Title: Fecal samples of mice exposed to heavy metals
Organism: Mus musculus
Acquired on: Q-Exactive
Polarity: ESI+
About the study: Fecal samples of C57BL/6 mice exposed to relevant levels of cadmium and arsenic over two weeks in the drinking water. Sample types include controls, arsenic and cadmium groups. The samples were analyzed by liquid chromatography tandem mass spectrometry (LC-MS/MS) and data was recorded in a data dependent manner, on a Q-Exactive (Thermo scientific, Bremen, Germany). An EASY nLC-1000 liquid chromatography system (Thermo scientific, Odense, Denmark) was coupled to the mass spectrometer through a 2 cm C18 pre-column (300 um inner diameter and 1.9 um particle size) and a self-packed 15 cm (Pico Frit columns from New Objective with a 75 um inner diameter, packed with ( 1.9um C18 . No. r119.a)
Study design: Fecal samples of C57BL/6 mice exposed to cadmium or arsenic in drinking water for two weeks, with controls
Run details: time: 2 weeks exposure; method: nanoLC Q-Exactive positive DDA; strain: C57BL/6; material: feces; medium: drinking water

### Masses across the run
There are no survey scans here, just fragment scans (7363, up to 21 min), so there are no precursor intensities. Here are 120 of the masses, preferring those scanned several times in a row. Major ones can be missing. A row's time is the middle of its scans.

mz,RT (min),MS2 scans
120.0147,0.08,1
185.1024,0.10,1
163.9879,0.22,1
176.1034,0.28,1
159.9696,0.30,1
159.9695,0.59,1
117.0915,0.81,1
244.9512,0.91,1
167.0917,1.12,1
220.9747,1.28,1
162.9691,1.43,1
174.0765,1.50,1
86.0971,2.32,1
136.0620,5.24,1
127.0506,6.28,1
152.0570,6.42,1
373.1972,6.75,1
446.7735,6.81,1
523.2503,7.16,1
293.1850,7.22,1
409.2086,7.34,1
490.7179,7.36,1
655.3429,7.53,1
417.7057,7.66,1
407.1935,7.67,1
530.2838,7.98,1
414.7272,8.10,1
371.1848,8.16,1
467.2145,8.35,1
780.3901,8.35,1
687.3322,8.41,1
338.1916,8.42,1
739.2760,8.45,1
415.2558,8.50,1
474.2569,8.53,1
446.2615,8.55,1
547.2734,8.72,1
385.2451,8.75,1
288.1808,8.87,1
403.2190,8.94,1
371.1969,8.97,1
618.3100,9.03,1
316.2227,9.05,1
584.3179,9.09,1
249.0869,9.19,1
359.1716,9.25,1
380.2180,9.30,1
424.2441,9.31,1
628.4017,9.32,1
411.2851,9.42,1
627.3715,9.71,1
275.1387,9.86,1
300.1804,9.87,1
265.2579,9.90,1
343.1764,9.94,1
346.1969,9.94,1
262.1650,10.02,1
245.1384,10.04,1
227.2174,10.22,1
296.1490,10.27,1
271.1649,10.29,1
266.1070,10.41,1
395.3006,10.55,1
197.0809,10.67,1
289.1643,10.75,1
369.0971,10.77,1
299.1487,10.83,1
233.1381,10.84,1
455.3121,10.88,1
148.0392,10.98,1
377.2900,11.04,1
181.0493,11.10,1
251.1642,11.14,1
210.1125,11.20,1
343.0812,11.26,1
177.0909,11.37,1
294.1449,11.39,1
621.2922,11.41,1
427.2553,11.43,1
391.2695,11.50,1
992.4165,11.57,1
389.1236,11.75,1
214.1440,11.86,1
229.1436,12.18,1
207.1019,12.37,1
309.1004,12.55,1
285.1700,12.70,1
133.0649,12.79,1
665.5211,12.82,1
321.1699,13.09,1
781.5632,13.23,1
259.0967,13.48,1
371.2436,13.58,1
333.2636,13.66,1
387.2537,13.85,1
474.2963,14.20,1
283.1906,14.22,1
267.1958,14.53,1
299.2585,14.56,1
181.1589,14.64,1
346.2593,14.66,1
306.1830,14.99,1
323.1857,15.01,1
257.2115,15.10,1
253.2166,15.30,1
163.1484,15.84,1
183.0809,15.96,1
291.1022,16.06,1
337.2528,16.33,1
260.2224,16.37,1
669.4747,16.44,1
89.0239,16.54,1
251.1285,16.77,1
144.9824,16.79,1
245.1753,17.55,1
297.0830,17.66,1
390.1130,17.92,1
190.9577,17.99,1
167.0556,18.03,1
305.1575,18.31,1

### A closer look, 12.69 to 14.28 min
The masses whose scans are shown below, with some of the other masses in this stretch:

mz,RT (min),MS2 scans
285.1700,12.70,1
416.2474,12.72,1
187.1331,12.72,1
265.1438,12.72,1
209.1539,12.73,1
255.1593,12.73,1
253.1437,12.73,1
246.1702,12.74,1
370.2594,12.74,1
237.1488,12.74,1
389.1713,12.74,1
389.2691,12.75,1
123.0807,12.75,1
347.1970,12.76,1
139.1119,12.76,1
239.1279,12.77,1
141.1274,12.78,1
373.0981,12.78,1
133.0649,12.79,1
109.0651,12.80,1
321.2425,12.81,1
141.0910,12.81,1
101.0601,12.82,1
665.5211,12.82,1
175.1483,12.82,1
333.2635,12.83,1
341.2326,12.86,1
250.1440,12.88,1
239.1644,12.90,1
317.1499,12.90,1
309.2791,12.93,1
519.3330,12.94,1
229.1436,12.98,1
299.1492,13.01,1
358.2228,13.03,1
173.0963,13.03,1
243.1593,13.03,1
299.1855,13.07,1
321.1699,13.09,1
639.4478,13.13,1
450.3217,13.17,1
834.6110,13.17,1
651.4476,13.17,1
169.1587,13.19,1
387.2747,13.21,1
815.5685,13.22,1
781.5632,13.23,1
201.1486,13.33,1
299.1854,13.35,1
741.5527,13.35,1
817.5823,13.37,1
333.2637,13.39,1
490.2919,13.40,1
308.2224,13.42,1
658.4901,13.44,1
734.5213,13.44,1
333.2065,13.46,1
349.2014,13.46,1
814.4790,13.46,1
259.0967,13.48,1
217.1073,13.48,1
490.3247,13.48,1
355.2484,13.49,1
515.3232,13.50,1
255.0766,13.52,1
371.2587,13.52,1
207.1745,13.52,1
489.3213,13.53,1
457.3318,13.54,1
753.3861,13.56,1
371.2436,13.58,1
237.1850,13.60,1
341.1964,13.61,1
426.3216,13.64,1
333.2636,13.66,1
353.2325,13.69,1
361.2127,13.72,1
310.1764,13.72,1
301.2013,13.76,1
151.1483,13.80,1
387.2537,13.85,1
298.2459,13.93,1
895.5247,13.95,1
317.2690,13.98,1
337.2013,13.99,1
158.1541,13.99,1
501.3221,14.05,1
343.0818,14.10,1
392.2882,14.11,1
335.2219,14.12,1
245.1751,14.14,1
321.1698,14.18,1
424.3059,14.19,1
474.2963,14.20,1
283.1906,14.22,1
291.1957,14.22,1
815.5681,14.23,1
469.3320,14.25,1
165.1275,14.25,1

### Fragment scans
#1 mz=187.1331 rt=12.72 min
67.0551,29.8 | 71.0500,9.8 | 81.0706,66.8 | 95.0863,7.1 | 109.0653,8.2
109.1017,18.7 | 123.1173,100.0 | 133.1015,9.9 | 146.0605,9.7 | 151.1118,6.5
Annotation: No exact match. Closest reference: 3-hydroxy-8-undecenoic acid, CCC=CCCCCC(O)CC(=O)O ([M+H]+ 201.1485), shifted by -14.0157 (-CH2). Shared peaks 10, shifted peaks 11. Formula C10H18O3, [M+H]+. The link is tentative.

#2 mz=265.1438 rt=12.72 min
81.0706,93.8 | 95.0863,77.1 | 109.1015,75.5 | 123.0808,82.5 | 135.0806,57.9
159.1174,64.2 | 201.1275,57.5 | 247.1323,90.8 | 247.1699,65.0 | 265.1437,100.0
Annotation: Composition C15H21O4+; not identified further.

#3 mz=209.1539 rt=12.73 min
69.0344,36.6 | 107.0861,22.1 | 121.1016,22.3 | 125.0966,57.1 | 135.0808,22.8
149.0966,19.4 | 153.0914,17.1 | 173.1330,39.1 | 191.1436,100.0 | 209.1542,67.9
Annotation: Composition C13H21O2+; not identified further.

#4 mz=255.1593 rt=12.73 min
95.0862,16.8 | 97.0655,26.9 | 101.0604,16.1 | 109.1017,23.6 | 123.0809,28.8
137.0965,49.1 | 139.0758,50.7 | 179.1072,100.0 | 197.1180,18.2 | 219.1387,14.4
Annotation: Composition C14H23O4+; not identified further.

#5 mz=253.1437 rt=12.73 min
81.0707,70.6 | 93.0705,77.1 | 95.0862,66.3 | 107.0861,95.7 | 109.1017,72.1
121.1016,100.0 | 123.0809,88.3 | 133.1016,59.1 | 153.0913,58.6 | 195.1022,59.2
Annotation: C14H21O4+; most likely C14H20O4 as [M+H]+. No structure assigned.

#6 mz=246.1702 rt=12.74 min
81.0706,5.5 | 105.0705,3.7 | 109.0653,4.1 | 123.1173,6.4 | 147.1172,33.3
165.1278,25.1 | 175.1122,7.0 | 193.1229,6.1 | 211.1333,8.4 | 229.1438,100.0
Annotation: Composition C12H24NO4+; not identified further. Class: Fatty Acyls.

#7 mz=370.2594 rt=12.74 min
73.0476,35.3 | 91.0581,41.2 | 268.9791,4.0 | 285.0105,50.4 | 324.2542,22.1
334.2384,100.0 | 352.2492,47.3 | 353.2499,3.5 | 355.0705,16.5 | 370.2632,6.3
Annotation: Precursor loses H2O to 352.2492, 2 H2O to 334.2384, CH2O2 to 324.2542. Composition C20H36NO5+; not identified further. A better scan would help confirm this.

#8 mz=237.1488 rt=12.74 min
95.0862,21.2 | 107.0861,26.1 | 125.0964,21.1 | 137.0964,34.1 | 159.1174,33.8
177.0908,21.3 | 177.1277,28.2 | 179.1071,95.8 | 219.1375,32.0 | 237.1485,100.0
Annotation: Composition C14H21O3+; not identified further.

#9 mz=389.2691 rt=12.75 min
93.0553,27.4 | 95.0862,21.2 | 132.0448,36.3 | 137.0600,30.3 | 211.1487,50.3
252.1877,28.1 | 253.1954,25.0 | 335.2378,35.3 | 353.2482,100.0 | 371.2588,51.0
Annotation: Composition C24H37O4+; not identified further. Class: Steroids and steroid derivatives.

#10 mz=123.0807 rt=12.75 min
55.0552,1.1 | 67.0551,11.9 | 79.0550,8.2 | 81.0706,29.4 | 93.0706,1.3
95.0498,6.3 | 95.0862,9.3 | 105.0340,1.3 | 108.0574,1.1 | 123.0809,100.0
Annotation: Composition C8H11O+; not identified further.

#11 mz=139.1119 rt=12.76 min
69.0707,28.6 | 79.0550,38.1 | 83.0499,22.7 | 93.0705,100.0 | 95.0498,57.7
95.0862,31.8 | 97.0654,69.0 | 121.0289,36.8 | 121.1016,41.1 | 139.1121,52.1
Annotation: Composition C9H15O+; not identified further.

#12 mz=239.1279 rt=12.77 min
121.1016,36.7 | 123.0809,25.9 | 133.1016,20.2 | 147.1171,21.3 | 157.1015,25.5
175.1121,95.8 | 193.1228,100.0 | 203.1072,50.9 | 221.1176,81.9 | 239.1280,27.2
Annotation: Level 3: related to the [M+H]+ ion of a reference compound, CC(C(=O)O)=C1CCC2(C)CCC(=O)C(C)C2C1=O, with -C2H2 (-26.0157 Da). 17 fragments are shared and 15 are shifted. Formula C13H18O4, [M+H]+. The formula is firmer than the structure.

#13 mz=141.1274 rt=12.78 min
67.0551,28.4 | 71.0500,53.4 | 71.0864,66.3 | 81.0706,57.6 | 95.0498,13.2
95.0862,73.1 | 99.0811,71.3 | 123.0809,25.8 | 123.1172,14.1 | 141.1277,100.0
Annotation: C9H17O+; most likely C9H16O as [M+H]+. No structure assigned.

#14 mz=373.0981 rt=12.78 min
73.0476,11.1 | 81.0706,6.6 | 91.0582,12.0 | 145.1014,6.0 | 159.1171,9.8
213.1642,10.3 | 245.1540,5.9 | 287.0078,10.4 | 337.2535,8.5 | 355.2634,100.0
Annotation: Small ions: 159.1171 C12H15+, 145.1014 C11H13+, 81.0706 C6H9+. No confident formula. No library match.

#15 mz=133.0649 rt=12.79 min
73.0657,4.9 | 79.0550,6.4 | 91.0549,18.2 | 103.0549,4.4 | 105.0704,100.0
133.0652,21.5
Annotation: Composition C9H9O+; not identified further.

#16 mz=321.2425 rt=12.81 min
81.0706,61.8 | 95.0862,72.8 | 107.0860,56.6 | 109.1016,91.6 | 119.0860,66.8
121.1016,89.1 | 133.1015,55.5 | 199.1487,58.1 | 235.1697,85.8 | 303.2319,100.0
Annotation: C20H33O3+; most likely C20H32O3 as [M+H]+. No structure assigned.
Possible structures for C20H32O3 [M+H]+ (probability):
C=CC1(C)CCC2C(C)(O1)C(O)C=C1C(C)(C)CCC(O)C12C (0.07)
6-Oxocativic acid, CC1=CC(=O)C2C(C)(C)CCCC2(C)C1CCC(C)CC(=O)O (0.03)
not listed (0.90)

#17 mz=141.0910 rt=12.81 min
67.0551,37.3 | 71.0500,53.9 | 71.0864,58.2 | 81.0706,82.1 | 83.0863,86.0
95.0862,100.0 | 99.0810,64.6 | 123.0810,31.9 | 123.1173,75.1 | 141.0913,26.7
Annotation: Composition C8H13O2+; not identified further.

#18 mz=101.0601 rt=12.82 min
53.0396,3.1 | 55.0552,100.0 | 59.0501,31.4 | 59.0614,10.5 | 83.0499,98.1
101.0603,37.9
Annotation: Composition C5H9O2+; not identified further. May be an in-source fragment.

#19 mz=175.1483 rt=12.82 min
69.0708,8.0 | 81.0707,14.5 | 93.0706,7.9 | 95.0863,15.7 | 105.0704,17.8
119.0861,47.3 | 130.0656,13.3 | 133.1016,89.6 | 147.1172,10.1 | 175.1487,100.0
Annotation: Composition C13H19+; not identified further.

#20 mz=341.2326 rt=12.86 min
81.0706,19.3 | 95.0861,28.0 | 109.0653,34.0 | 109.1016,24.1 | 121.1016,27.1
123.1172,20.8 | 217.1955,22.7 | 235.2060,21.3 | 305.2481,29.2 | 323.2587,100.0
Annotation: C19H33O5+; most likely C19H32O5 as [M+H]+. No structure assigned.

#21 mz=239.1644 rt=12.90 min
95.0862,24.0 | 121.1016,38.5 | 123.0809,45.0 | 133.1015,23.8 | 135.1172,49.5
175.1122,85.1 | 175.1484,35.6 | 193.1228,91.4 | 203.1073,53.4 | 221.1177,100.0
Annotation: Precursor loses C2H6O to 193.1228, CH2O2 + H2O to 175.1484. Composition C14H23O3+; not identified further.

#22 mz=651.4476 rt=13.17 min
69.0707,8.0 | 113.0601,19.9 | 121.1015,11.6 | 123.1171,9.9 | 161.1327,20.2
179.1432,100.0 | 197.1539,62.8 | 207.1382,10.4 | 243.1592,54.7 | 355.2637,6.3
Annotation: Tentative composition C37H63O9+.

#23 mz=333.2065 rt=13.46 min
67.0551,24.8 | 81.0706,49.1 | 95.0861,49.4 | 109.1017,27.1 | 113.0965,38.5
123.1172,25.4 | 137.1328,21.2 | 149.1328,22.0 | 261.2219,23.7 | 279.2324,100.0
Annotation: C20H29O4+; most likely C20H28O4 as [M+H]+. No structure assigned.
Possible structures for C20H28O4 [M+H]+ (probability):
Gibberellin A12, C=C1CC23CC1CCC2C1(C)CCCC(C)(C(=O)O)C1C3C(=O)O (0.09)
pinusolidic acid, C=C1CCC2C(C)(C(=O)O)CCCC2(C)C1CCC1=CCOC1=O (0.03)
not listed (0.88)

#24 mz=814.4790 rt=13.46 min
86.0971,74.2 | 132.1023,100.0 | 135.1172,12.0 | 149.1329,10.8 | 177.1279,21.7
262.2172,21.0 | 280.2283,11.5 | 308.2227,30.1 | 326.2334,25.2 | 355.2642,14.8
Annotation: Small ions: 149.1329 C11H17+, 135.1172 C10H15+, 86.0971 C5H12N+. Commonly read as 86.0971 (leucine or isoleucine immonium), though other structures fit. No confident formula. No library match.

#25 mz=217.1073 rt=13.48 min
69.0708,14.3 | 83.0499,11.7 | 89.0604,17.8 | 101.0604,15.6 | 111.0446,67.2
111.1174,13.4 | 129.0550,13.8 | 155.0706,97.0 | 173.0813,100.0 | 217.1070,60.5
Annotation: [M+H]+ of C10H16O5; best candidate, uncertain: Lactone G (AA-DEG), O=C1CCCCC(=O)OCCOCCO1.
Possible structures for C10H16O5 [M+H]+ (probability):
Lactone G (AA-DEG), O=C1CCCCC(=O)OCCOCCO1 (0.60)
not listed (0.40)

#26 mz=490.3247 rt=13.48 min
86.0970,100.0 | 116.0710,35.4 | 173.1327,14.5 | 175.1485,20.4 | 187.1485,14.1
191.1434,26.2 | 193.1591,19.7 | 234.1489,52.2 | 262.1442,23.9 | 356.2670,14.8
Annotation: Small ions: 173.1327 C13H17+, 116.0710 C5H10NO2+, 86.0970 C5H12N+. Commonly read as 86.0970 (leucine or isoleucine immonium), though other structures fit. No confident formula. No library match.

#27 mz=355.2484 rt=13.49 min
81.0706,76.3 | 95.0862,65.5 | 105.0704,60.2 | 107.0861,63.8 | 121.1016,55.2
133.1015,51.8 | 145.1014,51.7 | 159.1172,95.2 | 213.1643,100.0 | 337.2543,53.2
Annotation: Composition C20H35O5+; not identified further. A better scan would help confirm this.

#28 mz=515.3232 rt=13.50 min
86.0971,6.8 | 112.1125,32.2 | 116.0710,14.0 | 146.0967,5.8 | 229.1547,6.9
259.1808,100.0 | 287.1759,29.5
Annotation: C28H43N4O5+; most likely C28H42N4O5 as [M+H]+. No structure assigned.

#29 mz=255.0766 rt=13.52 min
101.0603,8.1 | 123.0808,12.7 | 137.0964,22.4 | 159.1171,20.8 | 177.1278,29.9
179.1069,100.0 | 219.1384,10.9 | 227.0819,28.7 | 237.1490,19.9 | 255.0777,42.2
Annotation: Precursor loses CO to 227.0819. Tentative composition C14H11N2O3+. The call may need more than this one scan. Some main peaks are unassigned, so the spectrum may be mixed.

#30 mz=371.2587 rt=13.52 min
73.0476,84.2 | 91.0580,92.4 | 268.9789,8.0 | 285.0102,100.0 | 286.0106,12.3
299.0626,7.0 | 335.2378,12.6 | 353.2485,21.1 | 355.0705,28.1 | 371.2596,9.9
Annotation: Reads as siloxane background ion.

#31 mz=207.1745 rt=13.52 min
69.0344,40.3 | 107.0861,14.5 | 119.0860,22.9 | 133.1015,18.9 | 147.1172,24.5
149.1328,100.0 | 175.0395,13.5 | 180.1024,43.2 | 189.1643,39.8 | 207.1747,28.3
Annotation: Precursor loses H2O to 189.1643. C14H23O+; most likely C14H22O as [M+H]+. No structure assigned.
Possible structures for C14H22O [M+H]+ (probability):
alpha-Irone, CC(=O)C=CC1C(C)=CCC(C)C1(C)C (0.19)
CCC1=CCCC(C)(C)C1C=CC(C)=O (0.04)
4-(2,6,6-trimethylcyclohexen-1-yl)pent-3-en-2-one, CC(=O)C=C(C)C1=C(C)CCCC1(C)C (0.03)
not listed (0.74)

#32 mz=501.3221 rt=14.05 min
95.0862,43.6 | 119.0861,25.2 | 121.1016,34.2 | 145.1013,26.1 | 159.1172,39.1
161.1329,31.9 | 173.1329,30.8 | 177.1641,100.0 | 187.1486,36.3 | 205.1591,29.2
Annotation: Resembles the [M+H]+ spectrum of a known compound (CC1(C(=O)O)CCC2(C)CCC3(C)C(=C2C1)CC(=O)C1C2(C)CCC(=O)C(C)(C)C2CCC13C, m/z 469.3312); the precursor differs by +O2. 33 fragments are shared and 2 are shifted. That gives C30H44O6 ([M+H]+). The link is tentative.

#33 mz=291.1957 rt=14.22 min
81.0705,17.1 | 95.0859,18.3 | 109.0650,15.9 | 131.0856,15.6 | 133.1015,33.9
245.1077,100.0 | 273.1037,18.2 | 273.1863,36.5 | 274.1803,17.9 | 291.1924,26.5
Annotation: Precursor loses H2O to 273.1863. Composition C18H27O3+; not identified further.

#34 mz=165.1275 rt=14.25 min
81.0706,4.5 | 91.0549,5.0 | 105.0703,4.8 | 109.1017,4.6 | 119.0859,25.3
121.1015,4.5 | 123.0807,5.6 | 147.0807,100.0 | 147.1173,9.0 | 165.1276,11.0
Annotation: Precursor loses C2H6O to 119.0859. Composition C11H17O+; not identified further.

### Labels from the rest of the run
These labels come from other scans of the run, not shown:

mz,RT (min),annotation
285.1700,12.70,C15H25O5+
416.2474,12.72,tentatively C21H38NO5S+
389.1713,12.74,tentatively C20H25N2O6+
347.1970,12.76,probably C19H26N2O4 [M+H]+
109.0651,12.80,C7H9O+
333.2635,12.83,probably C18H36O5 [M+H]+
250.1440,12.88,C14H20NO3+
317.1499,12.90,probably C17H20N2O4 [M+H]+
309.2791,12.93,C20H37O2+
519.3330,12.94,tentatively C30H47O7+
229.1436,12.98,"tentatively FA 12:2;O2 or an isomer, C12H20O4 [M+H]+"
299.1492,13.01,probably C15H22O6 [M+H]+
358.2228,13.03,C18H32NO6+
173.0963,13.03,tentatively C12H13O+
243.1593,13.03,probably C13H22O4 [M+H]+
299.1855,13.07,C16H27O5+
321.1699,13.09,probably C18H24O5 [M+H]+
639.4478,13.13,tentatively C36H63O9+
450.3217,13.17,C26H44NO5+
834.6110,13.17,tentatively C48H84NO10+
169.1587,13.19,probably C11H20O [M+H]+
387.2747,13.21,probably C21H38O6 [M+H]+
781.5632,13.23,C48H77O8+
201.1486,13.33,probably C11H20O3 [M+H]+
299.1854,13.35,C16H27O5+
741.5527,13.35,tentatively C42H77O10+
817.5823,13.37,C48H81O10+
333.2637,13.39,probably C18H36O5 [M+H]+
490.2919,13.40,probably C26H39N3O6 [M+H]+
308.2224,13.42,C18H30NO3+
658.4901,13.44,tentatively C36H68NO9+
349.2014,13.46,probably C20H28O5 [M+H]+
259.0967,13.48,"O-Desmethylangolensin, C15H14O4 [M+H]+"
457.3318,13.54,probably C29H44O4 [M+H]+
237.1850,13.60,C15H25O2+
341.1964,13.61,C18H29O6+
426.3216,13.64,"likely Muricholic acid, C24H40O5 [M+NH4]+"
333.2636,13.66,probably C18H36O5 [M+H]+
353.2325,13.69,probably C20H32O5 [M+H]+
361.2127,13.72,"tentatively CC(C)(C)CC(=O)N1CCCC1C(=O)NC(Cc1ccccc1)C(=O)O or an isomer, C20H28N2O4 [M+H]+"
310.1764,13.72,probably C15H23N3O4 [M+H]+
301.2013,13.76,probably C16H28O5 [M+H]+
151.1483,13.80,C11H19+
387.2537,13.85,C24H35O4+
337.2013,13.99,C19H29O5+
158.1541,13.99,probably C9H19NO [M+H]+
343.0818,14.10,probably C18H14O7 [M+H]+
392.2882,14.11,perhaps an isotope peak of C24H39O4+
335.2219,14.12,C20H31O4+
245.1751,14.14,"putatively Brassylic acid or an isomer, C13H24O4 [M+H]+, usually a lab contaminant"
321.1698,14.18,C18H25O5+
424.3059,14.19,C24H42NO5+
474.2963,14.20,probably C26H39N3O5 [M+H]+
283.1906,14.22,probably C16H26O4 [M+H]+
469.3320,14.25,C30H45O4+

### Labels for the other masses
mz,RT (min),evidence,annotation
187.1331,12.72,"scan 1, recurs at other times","probably C10H18O3 [M+H]+ (perhaps background, or a peak's tail)"
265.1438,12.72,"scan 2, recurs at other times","C15H21O4+ (perhaps background, or a peak's tail)"
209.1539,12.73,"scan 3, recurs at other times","C13H21O2+ (perhaps background, or a peak's tail)"
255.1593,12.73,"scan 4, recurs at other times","C14H23O4+ (perhaps background, or a peak's tail)"
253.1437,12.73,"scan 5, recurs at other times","probably C14H20O4 [M+H]+ (perhaps background, or a peak's tail)"
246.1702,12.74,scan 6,C12H24NO4+
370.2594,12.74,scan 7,probably C20H36NO5+
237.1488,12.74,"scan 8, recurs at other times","C14H21O3+ (perhaps background, or a peak's tail)"
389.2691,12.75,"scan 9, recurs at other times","C24H37O4+ (perhaps background, or a peak's tail)"
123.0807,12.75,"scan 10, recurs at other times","C8H11O+ (perhaps background, or a peak's tail)"
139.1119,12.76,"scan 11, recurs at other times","C9H15O+ (perhaps background, or a peak's tail)"
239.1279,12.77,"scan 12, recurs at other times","probably C13H18O4 [M+H]+ (perhaps background, or a peak's tail)"
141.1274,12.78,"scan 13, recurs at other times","probably C9H16O [M+H]+ (perhaps background, or a peak's tail)"
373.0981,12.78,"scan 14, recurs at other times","unknown (perhaps background, or a peak's tail)"
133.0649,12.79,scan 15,C9H9O+
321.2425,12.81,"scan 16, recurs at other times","probably C20H32O3 [M+H]+ (perhaps background, or a peak's tail)"
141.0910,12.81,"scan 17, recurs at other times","C8H13O2+ (perhaps background, or a peak's tail)"
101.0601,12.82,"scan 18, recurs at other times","C5H9O2+ (perhaps background, or a peak's tail)"
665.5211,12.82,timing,probably [2M+H]+ of the molecule that gives 333.2635 (C18H36O5)
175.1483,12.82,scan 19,C13H19+
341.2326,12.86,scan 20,probably C19H32O5 [M+H]+
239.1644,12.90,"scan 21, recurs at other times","C14H23O3+ (perhaps background, or a peak's tail)"
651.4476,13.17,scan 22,tentatively C37H63O9+
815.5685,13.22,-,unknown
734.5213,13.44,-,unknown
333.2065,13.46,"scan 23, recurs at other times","probably C20H28O4 [M+H]+ (perhaps background, or a peak's tail)"
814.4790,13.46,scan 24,unknown
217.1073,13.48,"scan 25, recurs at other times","tentatively Lactone G (AA-DEG), C10H16O5 [M+H]+, usually a lab contaminant (perhaps background, or a peak's tail)"
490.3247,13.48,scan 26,unknown
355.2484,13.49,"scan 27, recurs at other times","probably C20H35O5+ (perhaps background, or a peak's tail)"
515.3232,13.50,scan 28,probably C28H42N4O5 [M+H]+
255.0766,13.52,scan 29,tentatively C14H11N2O3+ (the spectrum may be mixed)
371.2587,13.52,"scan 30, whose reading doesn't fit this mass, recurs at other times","unknown (perhaps background, or a peak's tail)"
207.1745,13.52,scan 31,probably C14H22O [M+H]+
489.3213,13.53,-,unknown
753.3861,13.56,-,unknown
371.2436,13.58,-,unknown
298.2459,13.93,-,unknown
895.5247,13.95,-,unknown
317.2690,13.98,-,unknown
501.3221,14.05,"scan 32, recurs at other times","probably C30H44O6 [M+H]+ (perhaps background, or a peak's tail)"
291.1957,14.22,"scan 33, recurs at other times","C18H27O3+ (perhaps background, or a peak's tail)"
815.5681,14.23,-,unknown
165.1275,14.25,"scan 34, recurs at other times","probably C11H17O+ (perhaps background, or a peak's tail)"

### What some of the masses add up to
- At 12.83 min, 2 masses probably come from one molecule, C18H36O5: 333.2635 [M+H]+ and 665.5211 [2M+H]+.